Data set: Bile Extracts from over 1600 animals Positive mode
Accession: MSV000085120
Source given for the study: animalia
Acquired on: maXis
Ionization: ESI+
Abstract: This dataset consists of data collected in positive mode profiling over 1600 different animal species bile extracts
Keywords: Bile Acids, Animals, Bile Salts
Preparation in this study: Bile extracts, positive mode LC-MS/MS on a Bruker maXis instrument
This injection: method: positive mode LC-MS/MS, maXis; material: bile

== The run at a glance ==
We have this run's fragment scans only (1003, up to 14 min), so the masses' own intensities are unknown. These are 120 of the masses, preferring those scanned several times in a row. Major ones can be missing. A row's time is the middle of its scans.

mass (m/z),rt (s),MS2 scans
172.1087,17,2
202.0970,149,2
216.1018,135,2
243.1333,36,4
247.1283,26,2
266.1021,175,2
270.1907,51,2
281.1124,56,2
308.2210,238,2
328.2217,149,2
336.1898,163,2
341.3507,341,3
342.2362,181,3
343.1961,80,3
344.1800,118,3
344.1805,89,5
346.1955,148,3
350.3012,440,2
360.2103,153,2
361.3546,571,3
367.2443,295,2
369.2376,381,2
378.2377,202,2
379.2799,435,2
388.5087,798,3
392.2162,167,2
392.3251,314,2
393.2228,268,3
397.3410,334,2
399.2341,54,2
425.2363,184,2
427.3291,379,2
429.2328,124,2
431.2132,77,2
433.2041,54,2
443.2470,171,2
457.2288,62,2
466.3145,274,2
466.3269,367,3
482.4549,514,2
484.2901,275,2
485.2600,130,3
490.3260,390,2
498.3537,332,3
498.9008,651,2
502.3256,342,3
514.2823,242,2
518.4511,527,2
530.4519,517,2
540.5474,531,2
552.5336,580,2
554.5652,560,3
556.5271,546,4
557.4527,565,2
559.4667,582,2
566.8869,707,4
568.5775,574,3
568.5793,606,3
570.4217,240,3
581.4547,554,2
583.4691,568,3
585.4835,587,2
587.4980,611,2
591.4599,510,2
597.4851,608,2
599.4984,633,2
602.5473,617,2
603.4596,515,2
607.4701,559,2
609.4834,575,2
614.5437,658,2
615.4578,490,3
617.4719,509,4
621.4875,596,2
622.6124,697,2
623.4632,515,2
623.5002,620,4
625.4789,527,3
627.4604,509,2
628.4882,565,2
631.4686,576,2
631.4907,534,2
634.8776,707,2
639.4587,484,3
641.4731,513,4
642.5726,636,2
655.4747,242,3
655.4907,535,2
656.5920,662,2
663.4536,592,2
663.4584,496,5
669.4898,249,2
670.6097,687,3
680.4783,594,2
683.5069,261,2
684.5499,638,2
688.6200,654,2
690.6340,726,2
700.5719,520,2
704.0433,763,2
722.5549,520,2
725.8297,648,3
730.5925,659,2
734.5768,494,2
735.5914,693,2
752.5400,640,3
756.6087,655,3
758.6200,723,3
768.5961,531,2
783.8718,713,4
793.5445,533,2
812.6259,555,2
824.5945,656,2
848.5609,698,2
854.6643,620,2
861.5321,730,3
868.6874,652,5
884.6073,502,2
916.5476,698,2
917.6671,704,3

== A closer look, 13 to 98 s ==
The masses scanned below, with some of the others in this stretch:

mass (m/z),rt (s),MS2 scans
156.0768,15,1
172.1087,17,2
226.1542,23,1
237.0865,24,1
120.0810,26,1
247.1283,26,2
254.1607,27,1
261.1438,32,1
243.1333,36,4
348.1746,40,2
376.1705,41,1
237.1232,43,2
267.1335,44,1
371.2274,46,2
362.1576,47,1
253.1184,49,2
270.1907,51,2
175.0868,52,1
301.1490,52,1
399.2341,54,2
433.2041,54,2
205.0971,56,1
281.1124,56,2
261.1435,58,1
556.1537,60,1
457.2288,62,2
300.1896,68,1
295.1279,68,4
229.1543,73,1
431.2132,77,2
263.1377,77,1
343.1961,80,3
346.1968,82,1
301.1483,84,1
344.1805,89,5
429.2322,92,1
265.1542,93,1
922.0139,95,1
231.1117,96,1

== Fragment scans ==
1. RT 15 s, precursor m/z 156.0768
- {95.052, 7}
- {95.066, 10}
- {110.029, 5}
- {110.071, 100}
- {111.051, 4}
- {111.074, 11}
Best ion formula, uncertain: C6H10N3O2+. May be an in-source fragment.
Peaks:
  110.071 = C5H8N3+ (CH2O2 lost)

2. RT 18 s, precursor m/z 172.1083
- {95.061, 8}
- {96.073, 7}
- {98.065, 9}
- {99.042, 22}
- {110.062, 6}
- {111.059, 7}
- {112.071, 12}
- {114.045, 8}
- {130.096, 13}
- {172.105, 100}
Fragments with one fitting formula: 130.096 C5H12N3O+, 95.061 C5H7N2+.

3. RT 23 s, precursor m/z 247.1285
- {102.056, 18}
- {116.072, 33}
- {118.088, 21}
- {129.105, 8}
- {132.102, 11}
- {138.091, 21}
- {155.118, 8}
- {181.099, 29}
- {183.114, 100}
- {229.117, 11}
Ion C10H19N2O5+, likely [M+H]+ of C10H18N2O5; structure open. Likely class: Carboxylic acids and derivatives.
Peaks:
  102.056 = C4H8NO2+ (C6H11NO3 lost)
  132.102 = C6H14NO2+ (C4H5NO3 lost)
  138.091 = C8H12NO+ (C2H7NO4 lost)
  155.118 = C8H15N2O+ (C2H4O4 lost)
  183.114 = C9H15N2O2+ (CH2O2 + H2O lost)
  229.117 = C10H17N2O4+ (H2O lost)

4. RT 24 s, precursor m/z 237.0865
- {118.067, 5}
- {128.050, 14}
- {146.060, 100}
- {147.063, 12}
Ion C11H13N2O4+, likely [M+H]+ of C11H12N2O4; structure open.
Candidates for C11H12N2O4 [M+H]+, with the chance of each:
  0.22 3-(3-hydroxy-2-oxo-2,3-dihydro-1H-indol-3-yl)-alanine, NC(CC1(O)C(=O)Nc2ccccc21)C(=O)O
  0.11 Formylkynurenine, NC(CC(=O)c1ccccc1NC=O)C(=O)O
  0.67 something else
Peaks:
  128.050 = C9H6N+ (C2H7NO4 lost)
  146.060 = C9H8NO+ (C2H5NO3 lost)

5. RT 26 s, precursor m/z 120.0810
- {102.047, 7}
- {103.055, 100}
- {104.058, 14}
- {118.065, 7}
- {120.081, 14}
Composition C8H10N+; not identified further.
Peaks:
  103.055 = C8H7+ (NH3 lost)
  120.081 = C8H10N+ (precursor)

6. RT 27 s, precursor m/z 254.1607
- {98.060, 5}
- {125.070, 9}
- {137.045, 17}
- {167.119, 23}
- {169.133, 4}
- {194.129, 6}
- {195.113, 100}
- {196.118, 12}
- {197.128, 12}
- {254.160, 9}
Ion C11H20N5O2+, likely [M+H]+ of C11H19N5O2; structure open.
Candidates for C11H19N5O2 [M+H]+, with the chance of each:
  0.51 Verpacamide A, NC(N)=NCCCC1NC(=O)C2CCCN2C1=O
  0.49 something else
Peaks:
  98.060 = C5H8NO+ (C6H12N4O lost)
  125.070 = C6H9N2O+ (C5H11N3O lost)
  137.045 = C5H5N4O+ (C6H15NO lost)
  169.133 = C9H17N2O+ (C2H3N3O lost)
  194.129 = C10H16N3O+ (CH4N2O lost)
  195.113 = C10H15N2O2+ (CH5N3 lost)
  197.128 = C10H17N2O2+ (CH3N3 lost)
  254.160 = C11H20N5O2+ (precursor)

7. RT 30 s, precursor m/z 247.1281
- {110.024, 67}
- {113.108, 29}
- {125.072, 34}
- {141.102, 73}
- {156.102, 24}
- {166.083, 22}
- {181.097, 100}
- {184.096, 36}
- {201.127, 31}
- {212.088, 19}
[M+H]+ of C10H18N2O5; a weak lead is aspartylleucine, CC(C)CC(NC(=O)C(N)CC(=O)O)C(=O)O or something close to it. Likely class: Carboxylic acids and derivatives.
Peaks:
  110.024 = C5H4NO2+
  113.108 = C6H13N2+ (C4H6O5 lost)
  125.072 = C6H9N2O+ (C4H10O4 lost)
  141.102 = C7H13N2O+ (C3H6O4 lost)
  156.102 = C8H14NO2+ (C2H5NO3 lost)
  181.097 = C9H13N2O2+
  184.096 = C9H14NO3+ (CH5NO2 lost)

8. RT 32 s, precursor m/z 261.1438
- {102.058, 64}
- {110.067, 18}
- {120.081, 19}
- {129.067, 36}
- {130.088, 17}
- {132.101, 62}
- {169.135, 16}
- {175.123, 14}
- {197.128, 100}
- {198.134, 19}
Best ion formula, uncertain: C11H21N2O5+.
Peaks:
  120.081 = C8H10N+
  129.067 = C5H9N2O2+ (C6H12O3 lost)
  132.101 = C6H14NO2+ (C5H7NO3 lost)
  197.128 = C10H17N2O2+ (CH2O2 + H2O lost)

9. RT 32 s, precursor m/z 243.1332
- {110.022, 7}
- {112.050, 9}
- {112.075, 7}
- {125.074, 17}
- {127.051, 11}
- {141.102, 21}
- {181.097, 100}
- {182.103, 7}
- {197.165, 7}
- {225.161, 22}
Tentative formulas, best first: C11H19N2O4+ 0.77. The first would be C11H18N2O4 as [M+H]+. Assuming C11H19N2O4+: assigned product ions: 181.097 C9H13N2O2+, 141.102 C7H13N2O+, 127.051 C5H7N2O2+, 112.075 C6H10NO+.

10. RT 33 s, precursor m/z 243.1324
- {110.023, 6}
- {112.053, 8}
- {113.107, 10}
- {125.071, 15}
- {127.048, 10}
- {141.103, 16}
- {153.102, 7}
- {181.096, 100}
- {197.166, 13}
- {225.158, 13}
Best ion formula, uncertain: C11H19N2O4+. Another ion of the same compound would help confirm this.
Peaks:
  110.023 = C5H4NO2+ (C6H15NO2 lost)
  113.107 = C6H13N2+ (C5H6O4 lost)
  125.071 = C6H9N2O+ (C5H10O3 lost)
  141.103 = C7H13N2O+ (C4H6O3 lost)
  153.102 = C8H13N2O+ (C3H6O3 lost)
  181.096 = C9H13N2O2+ (C2H6O2 lost)

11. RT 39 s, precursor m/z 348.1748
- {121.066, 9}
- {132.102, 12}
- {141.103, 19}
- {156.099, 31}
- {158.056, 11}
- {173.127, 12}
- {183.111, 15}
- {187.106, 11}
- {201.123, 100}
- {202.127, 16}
Unknown.

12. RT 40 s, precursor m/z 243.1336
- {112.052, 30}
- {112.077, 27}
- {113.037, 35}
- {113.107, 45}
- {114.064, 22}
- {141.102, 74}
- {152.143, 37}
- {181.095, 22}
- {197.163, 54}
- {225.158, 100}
Fragments with one fitting formula: 113.107 C6H13N2+, 112.077 C6H10NO+.

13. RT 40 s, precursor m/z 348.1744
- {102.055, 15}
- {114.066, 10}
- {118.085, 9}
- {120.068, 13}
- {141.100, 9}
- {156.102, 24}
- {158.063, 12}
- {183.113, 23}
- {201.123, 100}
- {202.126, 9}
Fragments with one fitting formula: 118.085 C5H12NO2+, 102.055 C4H8NO2+.

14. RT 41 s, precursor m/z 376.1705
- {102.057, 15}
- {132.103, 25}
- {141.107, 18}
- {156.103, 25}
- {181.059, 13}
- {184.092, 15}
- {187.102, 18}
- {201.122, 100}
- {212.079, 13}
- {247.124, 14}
Fragments with one fitting formula: 132.103 C6H14NO2+.

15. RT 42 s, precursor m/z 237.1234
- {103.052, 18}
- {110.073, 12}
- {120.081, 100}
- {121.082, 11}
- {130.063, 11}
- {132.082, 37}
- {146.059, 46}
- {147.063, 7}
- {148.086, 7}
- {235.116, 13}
Ion C12H17N2O3+, likely [M+H]+ of C12H16N2O3; structure open.
Peaks:
  120.081 = C8H10N+ (C4H7NO3 lost)
  130.063 = C9H8N+ (C3H9NO3 lost)
  132.082 = C9H10N+ (C3H7NO3 lost)
  146.059 = C9H8NO+ (C3H9NO2 lost)

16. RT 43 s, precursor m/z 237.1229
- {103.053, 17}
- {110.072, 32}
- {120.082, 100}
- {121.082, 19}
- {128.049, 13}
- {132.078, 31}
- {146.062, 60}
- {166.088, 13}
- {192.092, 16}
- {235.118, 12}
Best ion formula, uncertain: C12H17N2O3+.

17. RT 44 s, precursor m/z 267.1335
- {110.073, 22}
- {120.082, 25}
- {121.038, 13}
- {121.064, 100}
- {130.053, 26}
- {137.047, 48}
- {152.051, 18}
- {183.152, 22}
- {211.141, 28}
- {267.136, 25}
Tentative formulas, best first: C13H19N2O4+ 0.77. The first would be C13H18N2O4 as [M+H]+. Assuming C13H19N2O4+: fragments: 121.064 C8H9O+, 121.038 C6H5N2O+, 120.082 C8H10N+.

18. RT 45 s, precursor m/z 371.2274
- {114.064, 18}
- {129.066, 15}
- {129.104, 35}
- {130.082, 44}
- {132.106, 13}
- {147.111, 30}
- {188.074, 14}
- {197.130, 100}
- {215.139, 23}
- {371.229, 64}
Ion C17H31N4O5+, likely [M+H]+ of C17H30N4O5; structure open. A better scan would help confirm this.
Candidates for C17H30N4O5 [M+H]+, with the chance of each:
  0.10 Pyroglutamylisoleucyllysine, CCC(C)C(NC(=O)C1CCC(=O)N1)C(=O)NC(CCCCN)C(=O)O
  0.09 PyroGlu-Leu-Lys, CC(C)CC(NC(=O)C1CCC(=O)N1)C(=O)NC(CCCCN)C(=O)O
  0.81 something else
Peaks:
  114.064 = C4H8N3O+
  129.066 = C5H9N2O2+
  147.111 = C6H15N2O2+
  197.130 = C15H17+
  215.139 = C10H19N2O3+ (C7H12N2O2 lost)
  371.229 = C17H31N4O5+ (precursor)

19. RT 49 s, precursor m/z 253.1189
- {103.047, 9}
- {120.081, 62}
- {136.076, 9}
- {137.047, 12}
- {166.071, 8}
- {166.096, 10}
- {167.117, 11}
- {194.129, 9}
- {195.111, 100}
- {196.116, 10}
Tentative formulas, best first: C12H17N2O4+ 0.15. Neutral losses: C3H2O3 to 167.117. Fragments with one fitting formula: 120.081 C8H10N+.

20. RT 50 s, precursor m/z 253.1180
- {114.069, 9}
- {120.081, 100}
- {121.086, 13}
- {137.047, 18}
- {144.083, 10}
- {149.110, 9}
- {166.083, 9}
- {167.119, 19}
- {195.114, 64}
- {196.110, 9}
Best ion formula, uncertain: C12H17N2O4+. Likely class: Carboxylic acids and derivatives.
Peaks:
  120.081 = C8H10N+ (C4H7NO4 lost)
  167.119 = C9H15N2O+ (C3H2O3 lost)
  195.114 = C10H15N2O2+ (C2H2O2 lost)

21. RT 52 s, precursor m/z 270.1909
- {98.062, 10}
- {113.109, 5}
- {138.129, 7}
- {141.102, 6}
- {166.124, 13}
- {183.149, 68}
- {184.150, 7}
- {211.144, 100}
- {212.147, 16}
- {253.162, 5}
Ion C12H24N5O2+, likely [M+H]+ of C12H23N5O2; structure open. Likely class: Carboxylic acids and derivatives.
Candidates for C12H23N5O2 [M+H]+, with the chance of each:
  0.45 cyclo(L-Leu-Arg), CC(C)CC1NC(=O)C(CCCNC(=N)N)NC1=O
  0.08 CCC(C)C1NC(=O)C(CCCNC(=N)N)NC1=O (in silico)
  0.47 something else
Peaks:
  138.129 = C9H16N+ (C3H8N4O2 lost)
  141.102 = C7H13N2O+ (C5H11N3O lost)
  183.149 = C10H19N2O+ (C2H5N3O lost)
  211.144 = C11H19N2O2+ (CH5N3 lost)

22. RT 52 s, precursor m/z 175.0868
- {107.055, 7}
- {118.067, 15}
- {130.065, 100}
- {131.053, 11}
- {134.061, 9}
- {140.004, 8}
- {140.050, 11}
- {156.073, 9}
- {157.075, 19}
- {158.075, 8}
Tentative formulas, best first: C10H11N2O+ 0.82. The first would be C10H10N2O as [M+H]+. Assuming C10H11N2O+: assigned ions: 157.075 C10H9N2+, 140.050 C10H6N+, 134.061 C8H8NO+, 130.065 C9H8N+. Neutral losses: H2O + NH3 to 140.050, CH3NO to 130.065.

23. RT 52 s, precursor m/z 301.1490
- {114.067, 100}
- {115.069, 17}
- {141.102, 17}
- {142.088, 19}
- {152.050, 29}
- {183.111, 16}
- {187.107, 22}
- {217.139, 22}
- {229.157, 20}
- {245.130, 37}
Unassigned.

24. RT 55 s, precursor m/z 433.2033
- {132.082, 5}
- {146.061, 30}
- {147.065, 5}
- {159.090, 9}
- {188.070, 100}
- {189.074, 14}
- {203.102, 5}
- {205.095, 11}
Ion C21H29N4O6+, likely [M+H]+ of C21H28N4O6; structure open.
Peaks:
  132.082 = C9H10N+
  146.061 = C9H8NO+
  159.090 = C10H11N2+
  188.070 = C11H10NO2+
  203.102 = C8H15N2O4+
  205.095 = C11H13N2O2+

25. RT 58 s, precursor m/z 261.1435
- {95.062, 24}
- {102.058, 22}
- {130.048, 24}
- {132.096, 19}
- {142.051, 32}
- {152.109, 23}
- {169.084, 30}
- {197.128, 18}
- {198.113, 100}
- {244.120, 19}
Best ion formula, uncertain: C11H21N2O5+. A better scan would help confirm this.
Peaks:
  142.051 = C6H8NO3+ (C5H13NO2 lost)
  169.084 = C9H13O3+ (C2H8N2O2 lost)
  197.128 = C10H17N2O2+ (CH2O2 + H2O lost)
  198.113 = C10H16NO3+ (CH5NO2 lost)
  244.120 = C11H18NO5+ (NH3 lost)

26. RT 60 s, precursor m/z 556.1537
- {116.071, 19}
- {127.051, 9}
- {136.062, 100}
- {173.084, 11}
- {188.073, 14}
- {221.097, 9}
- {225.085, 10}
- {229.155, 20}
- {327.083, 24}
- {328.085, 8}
Best ion formula, uncertain: C20H27N7O10P+.
Candidates for C20H26N7O10P [M+H]+, with the chance of each:
  0.44 Cc1cn(C2CC(OP(=O)(O)OCC3OC(n4cnc5c(N)ncnc54)CC3O)C(CO)O2)c(=O)[nH]c1=O
  0.03 Cc1cn(C2CC(O)C(COP(=O)(O)OC3CC(n4cnc5c(N)ncnc54)OC3CO)O2)c(=O)[nH]c1=O
  0.53 something else
Peaks:
  116.071 = C5H10NO2+

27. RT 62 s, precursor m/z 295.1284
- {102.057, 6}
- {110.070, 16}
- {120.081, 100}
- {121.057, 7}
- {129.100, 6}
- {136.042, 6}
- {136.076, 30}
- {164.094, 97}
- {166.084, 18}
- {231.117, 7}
Best ion formula, uncertain: C14H19N2O5+.
Candidates for C14H18N2O5 [M+H]+, with the chance of each:
  0.05 CC(=O)NC(CO)C(=O)NC(Cc1ccccc1)C(=O)O
  0.05 Glutamylphenylalanine, NC(CCC(=O)NC(Cc1ccccc1)C(=O)O)C(=O)O
  0.90 something else
Peaks:
  120.081 = C8H10N+ (C6H9NO5 lost)
  136.076 = C8H10NO+ (C6H9NO4 lost)

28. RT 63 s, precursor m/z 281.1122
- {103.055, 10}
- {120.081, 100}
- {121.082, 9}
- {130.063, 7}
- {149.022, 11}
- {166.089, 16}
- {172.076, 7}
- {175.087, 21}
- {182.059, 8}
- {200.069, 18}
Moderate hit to Asp-Phe, NC(CC(=O)O)C(O)=NC(Cc1ccccc1)C(=O)O; C13H16N2O5 as [M+H]+. The formula is firmer than the structure.
Peaks:
  103.055 = C8H7+ (C5H10N2O5 lost)
  120.081 = C8H10N+ (C5H7NO5 lost)
  172.076 = C11H10NO+ (C2H7NO4 lost)
  175.087 = C10H11N2O+ (C3H6O4 lost)
  182.059 = C12H8NO+
  200.069 = C12H10NO2+

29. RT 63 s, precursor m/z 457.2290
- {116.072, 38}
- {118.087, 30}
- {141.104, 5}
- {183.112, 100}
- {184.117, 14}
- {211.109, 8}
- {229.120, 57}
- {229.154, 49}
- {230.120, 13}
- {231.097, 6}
Best ion formula, uncertain: C20H33N4O8+.
Peaks:
  116.072 = C5H10NO2+
  118.087 = C5H12NO2+
  183.112 = C9H15N2O2+
  229.154 = C11H21N2O3+
  231.097 = C9H15N2O5+

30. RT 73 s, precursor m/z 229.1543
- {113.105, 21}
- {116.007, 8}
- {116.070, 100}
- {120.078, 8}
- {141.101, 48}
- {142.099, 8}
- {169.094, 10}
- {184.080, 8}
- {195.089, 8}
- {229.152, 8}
Tentative formulas, best first: C11H21N2O3+ 0.32. Fragments with one fitting formula: 116.070 C5H10NO2+.

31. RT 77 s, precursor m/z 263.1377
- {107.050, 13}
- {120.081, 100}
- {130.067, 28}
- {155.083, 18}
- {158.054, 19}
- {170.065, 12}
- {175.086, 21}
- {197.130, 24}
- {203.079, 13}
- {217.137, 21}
Best ion formula, uncertain: C14H19N2O3+.
Peaks:
  120.081 = C8H10N+ (C6H9NO3 lost)
  155.083 = C7H11N2O2+ (C7H8O lost)
  175.086 = C10H11N2O+ (C4H8O2 lost)

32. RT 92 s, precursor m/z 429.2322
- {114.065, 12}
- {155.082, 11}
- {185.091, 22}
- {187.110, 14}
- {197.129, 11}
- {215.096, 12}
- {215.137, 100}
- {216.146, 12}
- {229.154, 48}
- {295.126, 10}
Ion C19H33N4O7+, likely [M+H]+ of C19H32N4O7; structure open. A better scan would help confirm this.
Candidates for C19H32N4O7 [M+H]+, with the chance of each:
  0.13 CC(C)C(N)C(=O)NC(CC(=O)O)C(=O)N1CCCC1C(=O)NC(C(=O)O)C(C)C (in silico)
  0.87 something else
Peaks:
  114.065 = C4H8N3O+
  155.082 = C7H11N2O2+
  185.091 = C8H13N2O3+
  187.110 = C13H15O+
  197.129 = C10H17N2O2+
  215.096 = C4H15N4O6+
  215.137 = C10H19N2O3+
  229.154 = C11H21N2O3+

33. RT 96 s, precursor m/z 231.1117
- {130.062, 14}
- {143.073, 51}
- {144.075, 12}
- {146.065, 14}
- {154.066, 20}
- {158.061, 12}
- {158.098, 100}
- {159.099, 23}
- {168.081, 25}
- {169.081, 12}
Composition C13H15N2O2+; not identified further.

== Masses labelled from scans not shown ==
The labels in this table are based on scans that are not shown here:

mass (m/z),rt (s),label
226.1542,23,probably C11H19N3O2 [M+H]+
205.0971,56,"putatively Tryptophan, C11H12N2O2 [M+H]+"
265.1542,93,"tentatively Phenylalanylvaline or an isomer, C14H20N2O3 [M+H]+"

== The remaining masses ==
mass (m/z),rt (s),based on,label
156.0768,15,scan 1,tentatively C6H10N3O2+
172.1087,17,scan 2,unknown
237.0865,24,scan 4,probably C11H12N2O4 [M+H]+
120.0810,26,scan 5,C8H10N+
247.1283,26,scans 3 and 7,"tentatively aspartylleucine or an isomer, C10H18N2O5 [M+H]+"
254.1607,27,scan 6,probably C11H19N5O2 [M+H]+
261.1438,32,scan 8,tentatively C11H21N2O5+
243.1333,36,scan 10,tentatively C11H19N2O4+
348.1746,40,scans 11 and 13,unknown
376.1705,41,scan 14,unknown
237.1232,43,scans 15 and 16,probably C12H16N2O3 [M+H]+
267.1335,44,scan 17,unknown
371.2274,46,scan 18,probably C17H30N4O5 [M+H]+
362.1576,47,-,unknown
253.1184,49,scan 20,tentatively C12H17N2O4+
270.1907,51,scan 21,probably C12H23N5O2 [M+H]+
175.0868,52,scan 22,unknown
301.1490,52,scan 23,unknown
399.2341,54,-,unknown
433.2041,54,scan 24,probably C21H28N4O6 [M+H]+
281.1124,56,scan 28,"tentatively Asp-Phe or an isomer, C13H16N2O5 [M+H]+"
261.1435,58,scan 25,tentatively C11H21N2O5+
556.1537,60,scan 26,tentatively C20H27N7O10P+
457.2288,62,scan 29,tentatively C20H33N4O8+
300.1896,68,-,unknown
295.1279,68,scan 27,tentatively C14H19N2O5+
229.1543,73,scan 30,unknown
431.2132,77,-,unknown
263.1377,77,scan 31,tentatively C14H19N2O3+
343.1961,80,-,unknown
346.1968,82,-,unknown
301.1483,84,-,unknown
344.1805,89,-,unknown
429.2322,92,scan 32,probably C19H32N4O7 [M+H]+
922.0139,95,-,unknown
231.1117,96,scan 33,probably C13H15N2O2+